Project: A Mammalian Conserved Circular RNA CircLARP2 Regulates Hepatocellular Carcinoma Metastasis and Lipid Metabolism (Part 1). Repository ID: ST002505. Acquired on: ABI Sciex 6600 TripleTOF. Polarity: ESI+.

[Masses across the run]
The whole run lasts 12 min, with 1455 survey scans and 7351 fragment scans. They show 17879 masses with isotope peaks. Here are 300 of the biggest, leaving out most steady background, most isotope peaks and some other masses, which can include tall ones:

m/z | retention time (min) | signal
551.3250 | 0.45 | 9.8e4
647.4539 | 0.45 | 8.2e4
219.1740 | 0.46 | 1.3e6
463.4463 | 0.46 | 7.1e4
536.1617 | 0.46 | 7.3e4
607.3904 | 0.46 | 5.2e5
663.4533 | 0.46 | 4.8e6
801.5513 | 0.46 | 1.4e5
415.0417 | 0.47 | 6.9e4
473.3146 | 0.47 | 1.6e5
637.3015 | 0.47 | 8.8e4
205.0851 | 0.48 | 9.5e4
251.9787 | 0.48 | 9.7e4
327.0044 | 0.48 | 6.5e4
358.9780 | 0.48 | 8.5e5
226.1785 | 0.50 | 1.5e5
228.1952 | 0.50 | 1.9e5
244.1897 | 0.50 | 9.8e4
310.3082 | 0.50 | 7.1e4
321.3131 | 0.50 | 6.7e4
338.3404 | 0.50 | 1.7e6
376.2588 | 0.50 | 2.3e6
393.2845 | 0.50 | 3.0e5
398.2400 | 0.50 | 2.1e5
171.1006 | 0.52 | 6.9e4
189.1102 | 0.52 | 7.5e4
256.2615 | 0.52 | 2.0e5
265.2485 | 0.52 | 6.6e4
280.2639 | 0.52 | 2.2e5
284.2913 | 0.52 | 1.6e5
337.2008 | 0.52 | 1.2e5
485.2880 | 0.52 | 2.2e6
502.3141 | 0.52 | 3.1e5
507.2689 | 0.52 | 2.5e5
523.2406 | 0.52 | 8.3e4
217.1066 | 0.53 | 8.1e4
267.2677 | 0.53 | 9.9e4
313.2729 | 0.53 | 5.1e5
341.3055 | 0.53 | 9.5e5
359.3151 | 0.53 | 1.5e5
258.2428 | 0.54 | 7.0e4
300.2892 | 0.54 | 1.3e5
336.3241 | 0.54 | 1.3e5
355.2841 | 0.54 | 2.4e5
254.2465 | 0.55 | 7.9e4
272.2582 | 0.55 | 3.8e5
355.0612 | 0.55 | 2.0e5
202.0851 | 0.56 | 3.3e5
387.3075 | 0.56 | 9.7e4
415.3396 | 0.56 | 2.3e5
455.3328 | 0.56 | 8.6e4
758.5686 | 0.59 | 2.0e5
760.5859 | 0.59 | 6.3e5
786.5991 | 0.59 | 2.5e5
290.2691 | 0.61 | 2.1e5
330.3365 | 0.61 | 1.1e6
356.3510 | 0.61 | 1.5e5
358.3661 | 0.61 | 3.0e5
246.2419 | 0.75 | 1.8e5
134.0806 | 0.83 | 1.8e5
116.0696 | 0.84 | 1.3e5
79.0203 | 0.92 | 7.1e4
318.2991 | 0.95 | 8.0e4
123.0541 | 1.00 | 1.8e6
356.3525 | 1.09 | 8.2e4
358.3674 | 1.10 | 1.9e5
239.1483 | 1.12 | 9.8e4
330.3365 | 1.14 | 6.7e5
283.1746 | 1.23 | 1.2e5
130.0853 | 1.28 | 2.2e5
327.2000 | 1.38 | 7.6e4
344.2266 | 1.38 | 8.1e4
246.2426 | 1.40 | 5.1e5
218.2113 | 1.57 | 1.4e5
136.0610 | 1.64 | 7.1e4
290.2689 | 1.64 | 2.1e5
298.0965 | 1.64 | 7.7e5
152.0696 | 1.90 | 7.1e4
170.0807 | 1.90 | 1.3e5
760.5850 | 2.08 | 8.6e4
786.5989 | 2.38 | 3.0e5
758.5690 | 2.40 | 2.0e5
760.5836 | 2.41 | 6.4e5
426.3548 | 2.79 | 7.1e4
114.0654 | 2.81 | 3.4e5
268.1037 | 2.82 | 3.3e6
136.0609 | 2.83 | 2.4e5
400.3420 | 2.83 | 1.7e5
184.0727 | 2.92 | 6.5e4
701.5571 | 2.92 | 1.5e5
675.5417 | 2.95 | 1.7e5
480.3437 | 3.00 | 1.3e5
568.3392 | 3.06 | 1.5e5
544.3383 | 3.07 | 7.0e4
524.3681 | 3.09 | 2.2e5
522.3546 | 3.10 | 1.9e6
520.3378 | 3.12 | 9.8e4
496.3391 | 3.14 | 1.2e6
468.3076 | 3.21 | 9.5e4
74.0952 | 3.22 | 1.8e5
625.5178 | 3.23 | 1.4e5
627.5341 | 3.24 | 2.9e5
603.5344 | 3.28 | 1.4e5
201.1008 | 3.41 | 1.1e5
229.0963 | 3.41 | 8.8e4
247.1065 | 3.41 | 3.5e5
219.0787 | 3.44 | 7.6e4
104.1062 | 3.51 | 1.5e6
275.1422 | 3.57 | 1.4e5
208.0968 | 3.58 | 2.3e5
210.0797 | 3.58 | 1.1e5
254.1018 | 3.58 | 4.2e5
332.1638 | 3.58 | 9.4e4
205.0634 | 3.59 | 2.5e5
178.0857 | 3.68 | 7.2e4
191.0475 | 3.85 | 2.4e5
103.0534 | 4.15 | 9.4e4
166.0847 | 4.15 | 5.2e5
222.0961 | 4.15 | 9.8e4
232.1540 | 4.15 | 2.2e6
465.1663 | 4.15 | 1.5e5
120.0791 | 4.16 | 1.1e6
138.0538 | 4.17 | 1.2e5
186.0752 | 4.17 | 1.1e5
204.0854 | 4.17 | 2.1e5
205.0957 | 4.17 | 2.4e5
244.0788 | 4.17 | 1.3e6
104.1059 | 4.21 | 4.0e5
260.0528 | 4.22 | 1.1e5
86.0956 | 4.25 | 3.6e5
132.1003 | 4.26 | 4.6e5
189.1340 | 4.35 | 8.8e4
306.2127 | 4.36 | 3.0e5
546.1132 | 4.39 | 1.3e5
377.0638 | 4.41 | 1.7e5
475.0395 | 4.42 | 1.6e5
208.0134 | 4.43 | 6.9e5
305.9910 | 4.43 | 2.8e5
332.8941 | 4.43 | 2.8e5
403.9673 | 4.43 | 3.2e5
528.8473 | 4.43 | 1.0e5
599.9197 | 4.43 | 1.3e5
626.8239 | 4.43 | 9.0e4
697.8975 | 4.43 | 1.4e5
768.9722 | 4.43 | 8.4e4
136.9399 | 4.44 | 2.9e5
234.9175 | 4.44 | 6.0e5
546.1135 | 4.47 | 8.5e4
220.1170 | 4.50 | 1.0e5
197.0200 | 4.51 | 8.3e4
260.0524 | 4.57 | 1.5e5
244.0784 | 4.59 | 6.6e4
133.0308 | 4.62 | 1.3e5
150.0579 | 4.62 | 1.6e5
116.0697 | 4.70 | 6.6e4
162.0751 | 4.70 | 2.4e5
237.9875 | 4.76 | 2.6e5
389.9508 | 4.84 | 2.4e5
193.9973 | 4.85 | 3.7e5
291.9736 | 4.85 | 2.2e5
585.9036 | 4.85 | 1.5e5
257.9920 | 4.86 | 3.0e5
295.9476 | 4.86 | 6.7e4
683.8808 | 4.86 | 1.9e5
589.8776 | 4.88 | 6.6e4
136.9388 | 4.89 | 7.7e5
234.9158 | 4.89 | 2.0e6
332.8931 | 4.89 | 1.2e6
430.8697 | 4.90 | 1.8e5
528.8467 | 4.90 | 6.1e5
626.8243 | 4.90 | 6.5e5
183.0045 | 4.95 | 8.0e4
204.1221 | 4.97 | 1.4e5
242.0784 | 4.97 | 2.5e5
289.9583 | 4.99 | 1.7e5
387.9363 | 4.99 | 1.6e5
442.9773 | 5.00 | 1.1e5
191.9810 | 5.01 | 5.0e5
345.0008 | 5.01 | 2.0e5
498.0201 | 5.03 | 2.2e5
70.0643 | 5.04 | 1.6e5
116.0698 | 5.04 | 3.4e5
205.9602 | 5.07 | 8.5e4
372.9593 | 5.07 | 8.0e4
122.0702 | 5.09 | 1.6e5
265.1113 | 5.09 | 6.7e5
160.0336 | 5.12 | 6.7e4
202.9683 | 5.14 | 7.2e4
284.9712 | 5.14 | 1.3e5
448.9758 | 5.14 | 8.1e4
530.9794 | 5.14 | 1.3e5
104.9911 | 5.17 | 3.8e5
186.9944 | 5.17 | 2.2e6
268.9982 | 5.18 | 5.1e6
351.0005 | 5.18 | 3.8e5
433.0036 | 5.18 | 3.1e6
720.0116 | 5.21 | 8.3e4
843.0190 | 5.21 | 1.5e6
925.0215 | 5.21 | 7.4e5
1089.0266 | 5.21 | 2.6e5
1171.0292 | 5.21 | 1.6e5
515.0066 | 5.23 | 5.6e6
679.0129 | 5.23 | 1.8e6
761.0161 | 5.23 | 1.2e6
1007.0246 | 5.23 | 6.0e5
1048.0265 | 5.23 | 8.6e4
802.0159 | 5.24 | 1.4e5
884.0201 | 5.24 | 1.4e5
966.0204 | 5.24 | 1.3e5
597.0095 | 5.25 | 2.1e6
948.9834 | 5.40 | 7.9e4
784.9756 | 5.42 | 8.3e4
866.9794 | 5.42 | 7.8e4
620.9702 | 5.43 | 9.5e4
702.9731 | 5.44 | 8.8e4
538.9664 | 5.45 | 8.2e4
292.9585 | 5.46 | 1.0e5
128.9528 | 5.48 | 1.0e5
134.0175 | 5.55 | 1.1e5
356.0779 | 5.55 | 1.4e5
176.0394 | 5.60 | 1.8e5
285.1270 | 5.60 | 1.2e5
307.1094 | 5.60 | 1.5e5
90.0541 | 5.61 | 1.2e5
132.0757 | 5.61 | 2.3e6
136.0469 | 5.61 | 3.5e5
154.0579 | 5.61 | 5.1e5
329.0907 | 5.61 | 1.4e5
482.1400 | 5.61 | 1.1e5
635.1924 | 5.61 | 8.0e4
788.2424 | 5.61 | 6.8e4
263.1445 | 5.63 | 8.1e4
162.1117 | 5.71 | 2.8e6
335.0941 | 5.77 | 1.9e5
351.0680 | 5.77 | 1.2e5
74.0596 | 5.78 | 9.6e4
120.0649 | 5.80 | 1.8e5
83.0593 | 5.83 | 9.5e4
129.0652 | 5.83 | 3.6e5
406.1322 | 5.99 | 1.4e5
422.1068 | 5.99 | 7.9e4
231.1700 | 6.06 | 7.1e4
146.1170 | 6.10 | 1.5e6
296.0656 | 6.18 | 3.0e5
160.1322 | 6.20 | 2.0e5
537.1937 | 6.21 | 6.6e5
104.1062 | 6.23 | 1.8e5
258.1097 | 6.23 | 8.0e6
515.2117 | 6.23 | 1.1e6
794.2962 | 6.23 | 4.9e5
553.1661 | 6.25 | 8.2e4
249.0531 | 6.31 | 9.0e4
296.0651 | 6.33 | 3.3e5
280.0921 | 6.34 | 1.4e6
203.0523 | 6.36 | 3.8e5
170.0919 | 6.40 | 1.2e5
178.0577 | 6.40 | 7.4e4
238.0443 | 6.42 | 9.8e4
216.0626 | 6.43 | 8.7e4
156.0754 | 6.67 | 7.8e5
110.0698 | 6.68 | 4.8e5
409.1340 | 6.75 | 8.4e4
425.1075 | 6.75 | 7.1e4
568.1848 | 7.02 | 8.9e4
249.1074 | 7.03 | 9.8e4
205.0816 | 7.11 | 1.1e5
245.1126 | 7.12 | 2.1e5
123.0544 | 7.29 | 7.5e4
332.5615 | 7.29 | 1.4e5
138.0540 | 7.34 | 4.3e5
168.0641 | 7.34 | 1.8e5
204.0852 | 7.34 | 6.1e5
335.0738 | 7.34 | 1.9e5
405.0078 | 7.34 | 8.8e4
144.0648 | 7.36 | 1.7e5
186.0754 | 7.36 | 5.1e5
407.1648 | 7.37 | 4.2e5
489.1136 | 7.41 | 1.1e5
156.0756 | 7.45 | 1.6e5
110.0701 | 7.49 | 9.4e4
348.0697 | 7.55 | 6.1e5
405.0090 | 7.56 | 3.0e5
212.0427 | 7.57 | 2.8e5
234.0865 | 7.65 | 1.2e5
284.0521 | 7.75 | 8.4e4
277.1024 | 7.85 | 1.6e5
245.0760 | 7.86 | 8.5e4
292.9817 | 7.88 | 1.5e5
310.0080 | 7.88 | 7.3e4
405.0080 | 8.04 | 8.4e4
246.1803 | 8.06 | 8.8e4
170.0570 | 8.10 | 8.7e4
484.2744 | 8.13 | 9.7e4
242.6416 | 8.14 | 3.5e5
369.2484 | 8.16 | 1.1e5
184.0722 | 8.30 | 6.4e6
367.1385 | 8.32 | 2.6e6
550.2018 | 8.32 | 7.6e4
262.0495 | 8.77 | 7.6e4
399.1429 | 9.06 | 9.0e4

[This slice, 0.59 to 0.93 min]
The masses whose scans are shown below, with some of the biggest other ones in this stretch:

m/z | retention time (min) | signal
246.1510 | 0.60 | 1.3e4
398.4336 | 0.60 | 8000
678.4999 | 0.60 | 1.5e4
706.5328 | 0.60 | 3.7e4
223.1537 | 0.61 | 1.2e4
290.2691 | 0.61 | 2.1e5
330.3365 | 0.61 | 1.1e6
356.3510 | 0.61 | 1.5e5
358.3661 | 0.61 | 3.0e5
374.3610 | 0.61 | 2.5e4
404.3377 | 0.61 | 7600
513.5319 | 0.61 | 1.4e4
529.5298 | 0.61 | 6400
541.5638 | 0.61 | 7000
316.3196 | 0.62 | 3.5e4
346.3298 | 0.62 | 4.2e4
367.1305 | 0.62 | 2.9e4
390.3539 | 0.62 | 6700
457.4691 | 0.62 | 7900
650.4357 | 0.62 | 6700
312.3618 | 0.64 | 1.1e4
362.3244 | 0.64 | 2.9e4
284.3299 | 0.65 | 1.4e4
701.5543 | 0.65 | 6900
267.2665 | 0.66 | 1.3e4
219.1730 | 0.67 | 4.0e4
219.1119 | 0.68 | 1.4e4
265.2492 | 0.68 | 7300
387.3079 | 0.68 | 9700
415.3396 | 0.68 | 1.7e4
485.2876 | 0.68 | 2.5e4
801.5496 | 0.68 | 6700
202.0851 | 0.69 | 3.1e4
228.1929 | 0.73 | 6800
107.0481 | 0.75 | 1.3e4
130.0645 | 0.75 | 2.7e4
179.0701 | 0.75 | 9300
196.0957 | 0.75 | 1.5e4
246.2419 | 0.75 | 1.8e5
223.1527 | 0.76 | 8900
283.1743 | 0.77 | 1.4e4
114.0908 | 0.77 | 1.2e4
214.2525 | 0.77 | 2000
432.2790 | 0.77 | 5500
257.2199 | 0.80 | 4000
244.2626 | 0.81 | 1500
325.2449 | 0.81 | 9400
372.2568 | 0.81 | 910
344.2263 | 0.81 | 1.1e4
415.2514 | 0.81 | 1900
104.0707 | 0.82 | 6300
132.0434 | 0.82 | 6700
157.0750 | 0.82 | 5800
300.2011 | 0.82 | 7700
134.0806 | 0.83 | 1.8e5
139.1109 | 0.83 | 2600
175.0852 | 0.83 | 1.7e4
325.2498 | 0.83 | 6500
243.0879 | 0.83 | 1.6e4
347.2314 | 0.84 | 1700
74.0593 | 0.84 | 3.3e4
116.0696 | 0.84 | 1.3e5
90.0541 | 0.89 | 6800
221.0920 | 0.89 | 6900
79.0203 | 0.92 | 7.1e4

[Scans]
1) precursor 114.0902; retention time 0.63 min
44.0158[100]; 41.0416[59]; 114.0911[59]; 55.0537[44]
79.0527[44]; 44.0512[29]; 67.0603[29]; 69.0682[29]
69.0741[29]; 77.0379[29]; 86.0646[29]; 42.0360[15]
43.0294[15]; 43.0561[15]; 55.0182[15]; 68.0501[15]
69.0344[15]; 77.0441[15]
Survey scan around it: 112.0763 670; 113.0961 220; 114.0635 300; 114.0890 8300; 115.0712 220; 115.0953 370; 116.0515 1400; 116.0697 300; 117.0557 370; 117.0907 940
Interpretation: Ion formula C6H12NO+; adduct and structure open. This scan alone may not settle the call. Much of the strong signal is not assigned to this ion.

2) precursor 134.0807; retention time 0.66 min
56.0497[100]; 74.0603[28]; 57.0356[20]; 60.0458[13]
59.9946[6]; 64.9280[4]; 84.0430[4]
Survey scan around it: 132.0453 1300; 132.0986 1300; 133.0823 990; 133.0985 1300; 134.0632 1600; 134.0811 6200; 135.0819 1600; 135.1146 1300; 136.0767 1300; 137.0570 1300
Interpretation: Mass differences fit C2H4O2 to 74.0603. Low-mass fragments fit 74.0603 C3H8NO+, 56.0497 C3H6N+. No confident formula. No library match.

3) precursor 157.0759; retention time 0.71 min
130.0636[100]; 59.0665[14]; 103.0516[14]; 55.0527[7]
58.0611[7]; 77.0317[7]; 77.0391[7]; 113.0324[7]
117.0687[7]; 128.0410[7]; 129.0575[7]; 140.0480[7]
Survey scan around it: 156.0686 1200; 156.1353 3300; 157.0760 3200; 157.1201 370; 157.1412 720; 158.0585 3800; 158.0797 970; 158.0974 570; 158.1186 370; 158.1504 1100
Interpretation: Low-mass fragments fit 77.0391 C6H5+, 55.0527 C4H7+. No confident formula. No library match.

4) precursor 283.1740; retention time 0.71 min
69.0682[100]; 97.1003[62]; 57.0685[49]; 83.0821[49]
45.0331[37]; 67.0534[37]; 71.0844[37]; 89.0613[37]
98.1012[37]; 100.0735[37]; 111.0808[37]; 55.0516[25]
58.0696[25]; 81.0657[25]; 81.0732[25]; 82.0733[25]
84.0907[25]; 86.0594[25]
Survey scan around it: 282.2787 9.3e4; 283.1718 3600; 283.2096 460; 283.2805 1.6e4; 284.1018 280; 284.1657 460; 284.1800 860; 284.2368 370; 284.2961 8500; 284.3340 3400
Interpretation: Ion formula C12H27O7+; adduct and structure open. This scan alone may not settle the call. Much of the strong signal is not assigned to this ion. The spectrum may be mixed.

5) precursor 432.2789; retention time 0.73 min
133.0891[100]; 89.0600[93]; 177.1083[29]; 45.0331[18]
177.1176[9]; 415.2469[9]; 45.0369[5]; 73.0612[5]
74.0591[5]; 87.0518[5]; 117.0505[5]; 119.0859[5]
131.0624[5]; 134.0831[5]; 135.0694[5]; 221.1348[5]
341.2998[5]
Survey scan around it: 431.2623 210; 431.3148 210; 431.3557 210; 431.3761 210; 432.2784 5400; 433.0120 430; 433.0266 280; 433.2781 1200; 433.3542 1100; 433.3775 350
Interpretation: Ion formula C18H42NO10+; adduct and structure open. Estimated probability 0.97. Class: Organooxygen compounds. This scan alone may not settle the call.
Assigned peaks: 119.0859: C9H11+; 89.0600: C4H9O2+; 45.0331: C2H5O+

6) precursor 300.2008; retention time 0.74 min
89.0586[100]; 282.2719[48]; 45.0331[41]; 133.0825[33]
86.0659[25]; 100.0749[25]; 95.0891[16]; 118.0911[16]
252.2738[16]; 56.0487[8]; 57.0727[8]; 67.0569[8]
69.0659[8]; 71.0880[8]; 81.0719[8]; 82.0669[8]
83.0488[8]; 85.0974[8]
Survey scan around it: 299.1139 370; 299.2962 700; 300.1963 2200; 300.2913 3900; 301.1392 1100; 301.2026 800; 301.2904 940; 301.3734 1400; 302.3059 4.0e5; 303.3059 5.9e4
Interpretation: Best ion formula, uncertain: C12H30NO7+. This scan alone may not settle the call. Estimated probability 0.89.
Assigned peaks: 89.0586: C4H9O2+; 83.0488: C5H7O+; 45.0331: C2H5O+

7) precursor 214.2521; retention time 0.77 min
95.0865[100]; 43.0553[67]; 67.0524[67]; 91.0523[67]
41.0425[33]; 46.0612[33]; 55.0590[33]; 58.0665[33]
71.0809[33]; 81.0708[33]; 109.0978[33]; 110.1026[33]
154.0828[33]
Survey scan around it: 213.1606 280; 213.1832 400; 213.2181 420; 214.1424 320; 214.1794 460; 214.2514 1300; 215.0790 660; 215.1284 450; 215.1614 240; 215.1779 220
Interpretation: Best ion formula, uncertain: C14H32N+. This spectrum alone may not be enough to confirm it.

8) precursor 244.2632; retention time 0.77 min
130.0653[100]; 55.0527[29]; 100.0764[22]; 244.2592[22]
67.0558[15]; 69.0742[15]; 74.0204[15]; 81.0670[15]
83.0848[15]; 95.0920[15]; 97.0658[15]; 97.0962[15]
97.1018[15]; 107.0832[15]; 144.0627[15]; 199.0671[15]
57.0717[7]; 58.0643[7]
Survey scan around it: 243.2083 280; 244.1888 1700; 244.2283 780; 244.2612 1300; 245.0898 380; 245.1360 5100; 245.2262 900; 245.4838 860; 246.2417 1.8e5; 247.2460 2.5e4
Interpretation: Best ion formula, uncertain: C15H34NO+. The spectrum may be mixed.

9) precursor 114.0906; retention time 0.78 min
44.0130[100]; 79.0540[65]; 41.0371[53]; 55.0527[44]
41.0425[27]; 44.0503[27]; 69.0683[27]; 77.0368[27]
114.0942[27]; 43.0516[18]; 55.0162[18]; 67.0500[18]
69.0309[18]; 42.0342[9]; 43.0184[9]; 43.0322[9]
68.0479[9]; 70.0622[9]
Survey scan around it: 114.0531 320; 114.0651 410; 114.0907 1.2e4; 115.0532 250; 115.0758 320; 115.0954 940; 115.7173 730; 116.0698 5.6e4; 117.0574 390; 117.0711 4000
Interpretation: Likely Caprolactam, OC1=NCCCCC1 (C6H11NO, [M+H]+). Estimated probability 0.78. Class: Lactams.
Assigned peaks: 79.0540: C6H7+ loss of H2O + NH3; 69.0683: C5H9+ loss of CH3NO; 68.0479: C4H6N+ loss of C2H6O; 55.0527: C4H7+ loss of C2H5NO; 55.0162: C3H3O+ loss of C3H9N; 44.0503: C2H6N+ loss of C4H6O; 44.0130: CH2NO+ loss of C5H10; 43.0184: C2H3O+ loss of C4H9N; 42.0342: C2H4N+ loss of C4H8O; 41.0371: C3H5+ loss of C3H7NO
Chance of each structure for C6H11NO [M+H]+: Caprolactam, OC1=NCCCCC1 78%; Cyclohexanone oxime, ON=C1CCCCC1 9%; other 13%

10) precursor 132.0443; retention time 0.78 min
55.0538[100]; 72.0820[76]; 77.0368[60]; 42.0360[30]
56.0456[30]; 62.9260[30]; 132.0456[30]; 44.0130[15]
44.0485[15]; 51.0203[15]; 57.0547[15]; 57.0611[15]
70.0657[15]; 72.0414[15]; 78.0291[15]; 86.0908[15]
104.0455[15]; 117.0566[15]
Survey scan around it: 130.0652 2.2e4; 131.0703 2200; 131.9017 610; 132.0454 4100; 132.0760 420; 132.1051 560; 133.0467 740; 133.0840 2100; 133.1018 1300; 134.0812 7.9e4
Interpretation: Best ion formula, uncertain: C8H6NO+. Another ion of the same compound would help confirm this. Much of the strong signal is not assigned to this ion.

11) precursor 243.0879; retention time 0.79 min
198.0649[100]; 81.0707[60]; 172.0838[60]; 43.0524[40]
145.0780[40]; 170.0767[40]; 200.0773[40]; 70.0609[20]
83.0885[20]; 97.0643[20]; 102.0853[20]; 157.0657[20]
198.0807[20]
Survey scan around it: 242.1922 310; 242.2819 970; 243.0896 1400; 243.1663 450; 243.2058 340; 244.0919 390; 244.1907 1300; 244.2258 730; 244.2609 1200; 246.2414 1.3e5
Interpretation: Tentatively lumichrome, Cc1cc2nc3[nH]c(=O)[nH]c(=O)c3nc2cc1C (C12H10N4O2, [M+H]+). The spectrum may be mixed.

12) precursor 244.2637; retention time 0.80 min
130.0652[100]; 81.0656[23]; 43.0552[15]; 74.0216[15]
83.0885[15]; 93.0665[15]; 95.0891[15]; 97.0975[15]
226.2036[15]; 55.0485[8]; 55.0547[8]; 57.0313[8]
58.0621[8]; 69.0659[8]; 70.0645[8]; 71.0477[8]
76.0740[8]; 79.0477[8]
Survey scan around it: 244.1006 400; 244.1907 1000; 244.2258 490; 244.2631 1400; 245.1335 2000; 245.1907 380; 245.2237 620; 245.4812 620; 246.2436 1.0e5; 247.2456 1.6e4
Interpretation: Best ion formula, uncertain: C15H34NO+. This scan alone may not settle the call. The spectrum may be mixed.

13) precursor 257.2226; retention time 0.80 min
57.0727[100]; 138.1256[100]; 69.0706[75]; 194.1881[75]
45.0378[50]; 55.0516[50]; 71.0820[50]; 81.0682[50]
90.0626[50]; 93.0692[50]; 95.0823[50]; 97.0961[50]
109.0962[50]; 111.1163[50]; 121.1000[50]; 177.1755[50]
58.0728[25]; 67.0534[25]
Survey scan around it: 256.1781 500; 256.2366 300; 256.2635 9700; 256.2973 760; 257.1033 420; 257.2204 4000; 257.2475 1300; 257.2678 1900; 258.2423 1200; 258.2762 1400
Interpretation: Best ion formula, uncertain: C14H29N2O2+. This spectrum alone may not be enough to confirm it. Much of the strong signal is not assigned to this ion. The spectrum may be mixed.

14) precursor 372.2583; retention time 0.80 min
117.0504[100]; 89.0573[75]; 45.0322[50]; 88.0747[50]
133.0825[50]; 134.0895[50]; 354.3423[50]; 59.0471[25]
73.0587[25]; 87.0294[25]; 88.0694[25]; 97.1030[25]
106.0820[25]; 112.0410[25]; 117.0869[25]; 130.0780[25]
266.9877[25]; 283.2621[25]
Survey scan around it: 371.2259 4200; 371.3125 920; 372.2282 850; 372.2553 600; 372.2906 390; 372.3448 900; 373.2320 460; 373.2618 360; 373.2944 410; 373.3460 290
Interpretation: Low-mass fragments fit 88.0747 C4H10NO+, 45.0322 C2H5O+. No confident formula. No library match. The spectrum may be mixed.

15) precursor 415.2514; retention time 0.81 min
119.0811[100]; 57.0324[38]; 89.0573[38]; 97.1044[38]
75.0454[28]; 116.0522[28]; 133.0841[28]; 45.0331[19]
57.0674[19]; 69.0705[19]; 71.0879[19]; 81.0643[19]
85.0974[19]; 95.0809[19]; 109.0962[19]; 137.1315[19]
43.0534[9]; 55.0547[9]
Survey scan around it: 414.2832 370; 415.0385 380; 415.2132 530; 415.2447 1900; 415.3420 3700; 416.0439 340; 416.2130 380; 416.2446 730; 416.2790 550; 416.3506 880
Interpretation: Low-mass fragments fit 69.0705 C5H9+, 57.0324 C3H5O+, 55.0547 C4H7+, 45.0331 C2H5O+, 43.0534 C3H7+. No confident formula. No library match.

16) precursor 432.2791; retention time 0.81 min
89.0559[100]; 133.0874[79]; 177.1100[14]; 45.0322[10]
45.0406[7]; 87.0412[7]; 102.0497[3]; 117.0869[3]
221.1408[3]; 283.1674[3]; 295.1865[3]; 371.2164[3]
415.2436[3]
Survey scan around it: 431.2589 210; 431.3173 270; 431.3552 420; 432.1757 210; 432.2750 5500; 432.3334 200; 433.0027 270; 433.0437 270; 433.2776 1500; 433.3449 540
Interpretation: Ion formula C18H42NO10+; adduct and structure open. This scan alone may not settle the call. Much of the strong signal is not assigned to this ion.

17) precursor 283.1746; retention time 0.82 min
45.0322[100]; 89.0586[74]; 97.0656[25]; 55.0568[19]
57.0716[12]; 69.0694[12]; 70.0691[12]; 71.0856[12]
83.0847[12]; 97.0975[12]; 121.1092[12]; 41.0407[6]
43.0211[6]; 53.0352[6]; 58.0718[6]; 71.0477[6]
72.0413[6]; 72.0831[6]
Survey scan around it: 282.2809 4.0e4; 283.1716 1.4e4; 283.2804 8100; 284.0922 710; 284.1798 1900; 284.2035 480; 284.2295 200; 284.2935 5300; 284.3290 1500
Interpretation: Tentatively Hexaethylene glycol, OCCOCCOCCOCCOCCOCCO (C12H26O7, [M+H]+). Estimated probability 0.68. Class: Organooxygen compounds. This scan alone may not settle the call.
Assigned peaks: 97.0656: C6H9O+; 89.0586: C4H9O2+ loss of C8H18O5; 83.0847: C6H11+; 71.0856: C5H11+; 71.0477: C4H7O+; 69.0694: C5H9+; 45.0322: C2H5O+
Chance of each structure for C12H26O7 [M+H]+: Hexaethylene glycol, OCCOCCOCCOCCOCCOCCO 68%; other 32%

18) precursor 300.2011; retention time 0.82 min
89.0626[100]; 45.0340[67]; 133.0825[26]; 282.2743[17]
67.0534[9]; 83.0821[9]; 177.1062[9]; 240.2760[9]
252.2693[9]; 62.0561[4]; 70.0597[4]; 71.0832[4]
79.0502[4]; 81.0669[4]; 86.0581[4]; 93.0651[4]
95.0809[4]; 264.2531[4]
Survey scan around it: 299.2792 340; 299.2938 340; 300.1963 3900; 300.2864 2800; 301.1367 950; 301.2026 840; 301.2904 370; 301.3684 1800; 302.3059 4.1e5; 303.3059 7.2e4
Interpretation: Ion formula C12H30NO7+; adduct and structure open. Another ion of the same compound would help confirm this. Much of the strong signal is not assigned to this ion.

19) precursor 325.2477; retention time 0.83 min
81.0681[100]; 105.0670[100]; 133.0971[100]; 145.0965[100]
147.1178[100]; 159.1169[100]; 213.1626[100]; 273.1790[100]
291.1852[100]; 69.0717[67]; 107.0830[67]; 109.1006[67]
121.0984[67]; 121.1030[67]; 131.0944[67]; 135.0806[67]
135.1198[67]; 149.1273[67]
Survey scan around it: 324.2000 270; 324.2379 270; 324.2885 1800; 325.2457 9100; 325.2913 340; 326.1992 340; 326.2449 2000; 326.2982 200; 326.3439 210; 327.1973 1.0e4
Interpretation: Best ion formula, uncertain: C18H33N2O3+. This spectrum alone may not be enough to confirm it. Estimated probability 0.52.
Assigned peaks: 213.1626: C16H21+; 159.1169: C12H15+; 149.1273: C6H17N2O2+ loss of C12H16O; 147.1178: C11H15+ loss of C7H18N2O3; 145.0965: C6H13N2O2+ loss of C12H20O; 135.0806: C9H11O+ loss of C9H22N2O2; 133.0971: C5H13N2O2+ loss of C13H20O; 109.1006: C8H13+; 105.0670: C3H9N2O2+

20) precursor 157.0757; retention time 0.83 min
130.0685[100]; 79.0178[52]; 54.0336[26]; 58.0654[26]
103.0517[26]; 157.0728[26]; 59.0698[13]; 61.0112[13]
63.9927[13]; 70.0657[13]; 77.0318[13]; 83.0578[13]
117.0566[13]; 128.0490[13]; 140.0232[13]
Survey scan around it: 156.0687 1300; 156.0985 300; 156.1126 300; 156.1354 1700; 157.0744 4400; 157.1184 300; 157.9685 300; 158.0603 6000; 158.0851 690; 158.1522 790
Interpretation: Likely formula C10H8N2 ([M+H]+, ion C10H9N2+). Much of the strong signal is not assigned to this ion.

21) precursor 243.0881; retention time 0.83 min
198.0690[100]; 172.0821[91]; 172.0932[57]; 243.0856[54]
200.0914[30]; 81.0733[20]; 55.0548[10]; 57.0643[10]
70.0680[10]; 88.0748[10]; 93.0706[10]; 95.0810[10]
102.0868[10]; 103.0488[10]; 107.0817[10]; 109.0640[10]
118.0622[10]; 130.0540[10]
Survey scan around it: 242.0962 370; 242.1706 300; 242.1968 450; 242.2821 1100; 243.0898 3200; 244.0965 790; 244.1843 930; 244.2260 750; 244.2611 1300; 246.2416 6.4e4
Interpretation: Best ion formula, uncertain: C12H11N4O2+. Much of the strong signal is not assigned to this ion.

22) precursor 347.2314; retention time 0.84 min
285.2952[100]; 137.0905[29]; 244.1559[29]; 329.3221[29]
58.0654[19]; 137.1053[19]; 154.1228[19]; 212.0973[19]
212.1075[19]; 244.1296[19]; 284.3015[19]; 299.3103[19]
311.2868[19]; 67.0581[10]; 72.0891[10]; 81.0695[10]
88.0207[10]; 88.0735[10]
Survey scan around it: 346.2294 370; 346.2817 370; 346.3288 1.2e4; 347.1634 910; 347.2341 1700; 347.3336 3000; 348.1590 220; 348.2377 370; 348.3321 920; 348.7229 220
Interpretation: Low-mass fragments fit 58.0654 C3H8N+. No confident formula. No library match. The spectrum may be mixed.

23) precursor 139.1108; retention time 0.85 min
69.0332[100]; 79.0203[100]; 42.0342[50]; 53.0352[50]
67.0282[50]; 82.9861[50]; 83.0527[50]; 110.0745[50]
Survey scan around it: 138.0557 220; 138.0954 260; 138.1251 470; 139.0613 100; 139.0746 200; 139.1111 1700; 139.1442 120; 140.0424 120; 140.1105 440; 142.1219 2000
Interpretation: Tentatively Isophorone, CC1=CC(=O)CC(C)(C)C1 (C9H14O, [M+H]+). Much of the strong signal is not assigned to this ion.

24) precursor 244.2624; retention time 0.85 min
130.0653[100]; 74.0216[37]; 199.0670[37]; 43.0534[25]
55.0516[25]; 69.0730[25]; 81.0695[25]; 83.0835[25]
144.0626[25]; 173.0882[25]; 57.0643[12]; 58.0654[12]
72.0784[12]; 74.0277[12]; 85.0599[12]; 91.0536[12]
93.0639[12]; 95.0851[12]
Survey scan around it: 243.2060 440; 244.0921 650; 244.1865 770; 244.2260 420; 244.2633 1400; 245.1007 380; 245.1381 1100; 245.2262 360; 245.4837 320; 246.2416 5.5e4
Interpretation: Best ion formula, uncertain: C15H34NO+. This scan alone may not settle the call. Much of the strong signal is not assigned to this ion. The spectrum may be mixed.

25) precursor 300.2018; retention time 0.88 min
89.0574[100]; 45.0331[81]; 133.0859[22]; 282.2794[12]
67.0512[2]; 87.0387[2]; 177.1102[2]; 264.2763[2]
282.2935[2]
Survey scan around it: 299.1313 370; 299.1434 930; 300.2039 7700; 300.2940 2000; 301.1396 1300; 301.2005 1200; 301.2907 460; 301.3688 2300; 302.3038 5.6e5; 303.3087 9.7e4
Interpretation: Ion formula C12H30NO7+; adduct and structure open. Much of the strong signal is not assigned to this ion.

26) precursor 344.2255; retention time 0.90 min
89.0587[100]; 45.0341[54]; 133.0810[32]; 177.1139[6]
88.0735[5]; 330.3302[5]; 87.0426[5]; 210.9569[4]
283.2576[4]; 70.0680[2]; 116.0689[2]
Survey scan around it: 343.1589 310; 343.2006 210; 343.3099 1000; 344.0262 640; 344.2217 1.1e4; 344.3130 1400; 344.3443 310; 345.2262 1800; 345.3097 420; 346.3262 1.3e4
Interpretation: Likely heptaethylene glycol, OCCOCCOCCOCCOCCOCCOCCO (C14H30O8, [M+NH4]+). Estimated probability 0.88. Class: Organooxygen compounds.
Assigned peaks: 89.0587: C4H9O2+ (piece *CCOCCO); 87.0426: C4H7O2+; 45.0341: C2H5O+
Chance of each structure for C14H30O8 [M+NH4]+: heptaethylene glycol, OCCOCCOCCOCCOCCOCCOCCO 88%; other 12%

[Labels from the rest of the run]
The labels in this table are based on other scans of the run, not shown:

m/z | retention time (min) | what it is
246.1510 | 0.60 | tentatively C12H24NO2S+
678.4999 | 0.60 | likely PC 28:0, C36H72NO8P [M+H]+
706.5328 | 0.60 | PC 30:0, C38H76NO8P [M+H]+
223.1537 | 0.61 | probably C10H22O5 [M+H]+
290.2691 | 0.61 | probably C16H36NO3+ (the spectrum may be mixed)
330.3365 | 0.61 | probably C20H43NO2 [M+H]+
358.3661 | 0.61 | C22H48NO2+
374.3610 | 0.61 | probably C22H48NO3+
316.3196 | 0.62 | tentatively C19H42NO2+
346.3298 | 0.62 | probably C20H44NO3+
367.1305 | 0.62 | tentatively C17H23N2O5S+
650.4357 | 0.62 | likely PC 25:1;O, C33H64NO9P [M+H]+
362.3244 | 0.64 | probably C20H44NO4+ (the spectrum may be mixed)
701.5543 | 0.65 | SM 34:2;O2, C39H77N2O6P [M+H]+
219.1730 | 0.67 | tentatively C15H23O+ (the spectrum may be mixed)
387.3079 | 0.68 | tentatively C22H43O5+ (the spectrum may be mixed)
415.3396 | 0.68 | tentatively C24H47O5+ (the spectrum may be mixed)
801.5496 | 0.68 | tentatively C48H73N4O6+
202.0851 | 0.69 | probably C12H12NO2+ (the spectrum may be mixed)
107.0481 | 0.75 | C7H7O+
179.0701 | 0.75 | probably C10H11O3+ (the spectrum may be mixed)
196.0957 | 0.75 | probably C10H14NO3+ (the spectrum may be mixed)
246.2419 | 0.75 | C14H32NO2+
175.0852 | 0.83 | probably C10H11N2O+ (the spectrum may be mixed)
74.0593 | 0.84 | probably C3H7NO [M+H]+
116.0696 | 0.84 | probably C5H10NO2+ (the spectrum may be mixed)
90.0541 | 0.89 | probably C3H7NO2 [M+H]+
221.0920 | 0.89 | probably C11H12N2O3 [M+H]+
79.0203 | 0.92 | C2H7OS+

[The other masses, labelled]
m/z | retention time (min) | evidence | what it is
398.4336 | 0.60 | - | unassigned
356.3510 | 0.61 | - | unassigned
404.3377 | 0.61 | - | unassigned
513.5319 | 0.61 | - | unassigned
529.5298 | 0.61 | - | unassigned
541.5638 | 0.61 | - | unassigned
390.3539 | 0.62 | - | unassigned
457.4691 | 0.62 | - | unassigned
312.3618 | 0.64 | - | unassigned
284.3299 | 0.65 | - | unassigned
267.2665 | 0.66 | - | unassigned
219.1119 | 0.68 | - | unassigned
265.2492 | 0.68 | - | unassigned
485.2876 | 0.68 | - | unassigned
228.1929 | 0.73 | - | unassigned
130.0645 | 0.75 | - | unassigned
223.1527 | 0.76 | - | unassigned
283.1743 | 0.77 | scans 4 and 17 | tentatively Hexaethylene glycol, C12H26O7 [M+H]+, usually a lab contaminant
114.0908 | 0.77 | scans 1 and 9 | likely Caprolactam, C6H11NO [M+H]+, usually a lab contaminant
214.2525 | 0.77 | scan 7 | tentatively C14H32N+
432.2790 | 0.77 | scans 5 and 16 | probably C18H42NO10+
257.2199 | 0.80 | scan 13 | tentatively C14H29N2O2+ (the spectrum may be mixed)
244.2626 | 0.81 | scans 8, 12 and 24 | tentatively C15H34NO+ (the spectrum may be mixed)
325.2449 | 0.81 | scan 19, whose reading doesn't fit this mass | unassigned
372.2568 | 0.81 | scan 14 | unassigned
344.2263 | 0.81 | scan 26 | likely heptaethylene glycol, C14H30O8 [M+NH4]+, usually a lab contaminant
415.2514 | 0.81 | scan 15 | unassigned
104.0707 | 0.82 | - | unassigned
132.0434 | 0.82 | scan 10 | tentatively C8H6NO+ (the spectrum may be mixed)
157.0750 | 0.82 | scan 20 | probably C10H8N2 [M+H]+ (the spectrum may be mixed)
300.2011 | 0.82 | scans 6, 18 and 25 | tentatively C12H30NO7+
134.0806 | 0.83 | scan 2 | unassigned
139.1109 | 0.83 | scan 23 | tentatively Isophorone, C9H14O [M+H]+ (the spectrum may be mixed)
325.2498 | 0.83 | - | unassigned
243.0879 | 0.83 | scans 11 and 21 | tentatively lumichrome, C12H10N4O2 [M+H]+ (the spectrum may be mixed)
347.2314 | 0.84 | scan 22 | unassigned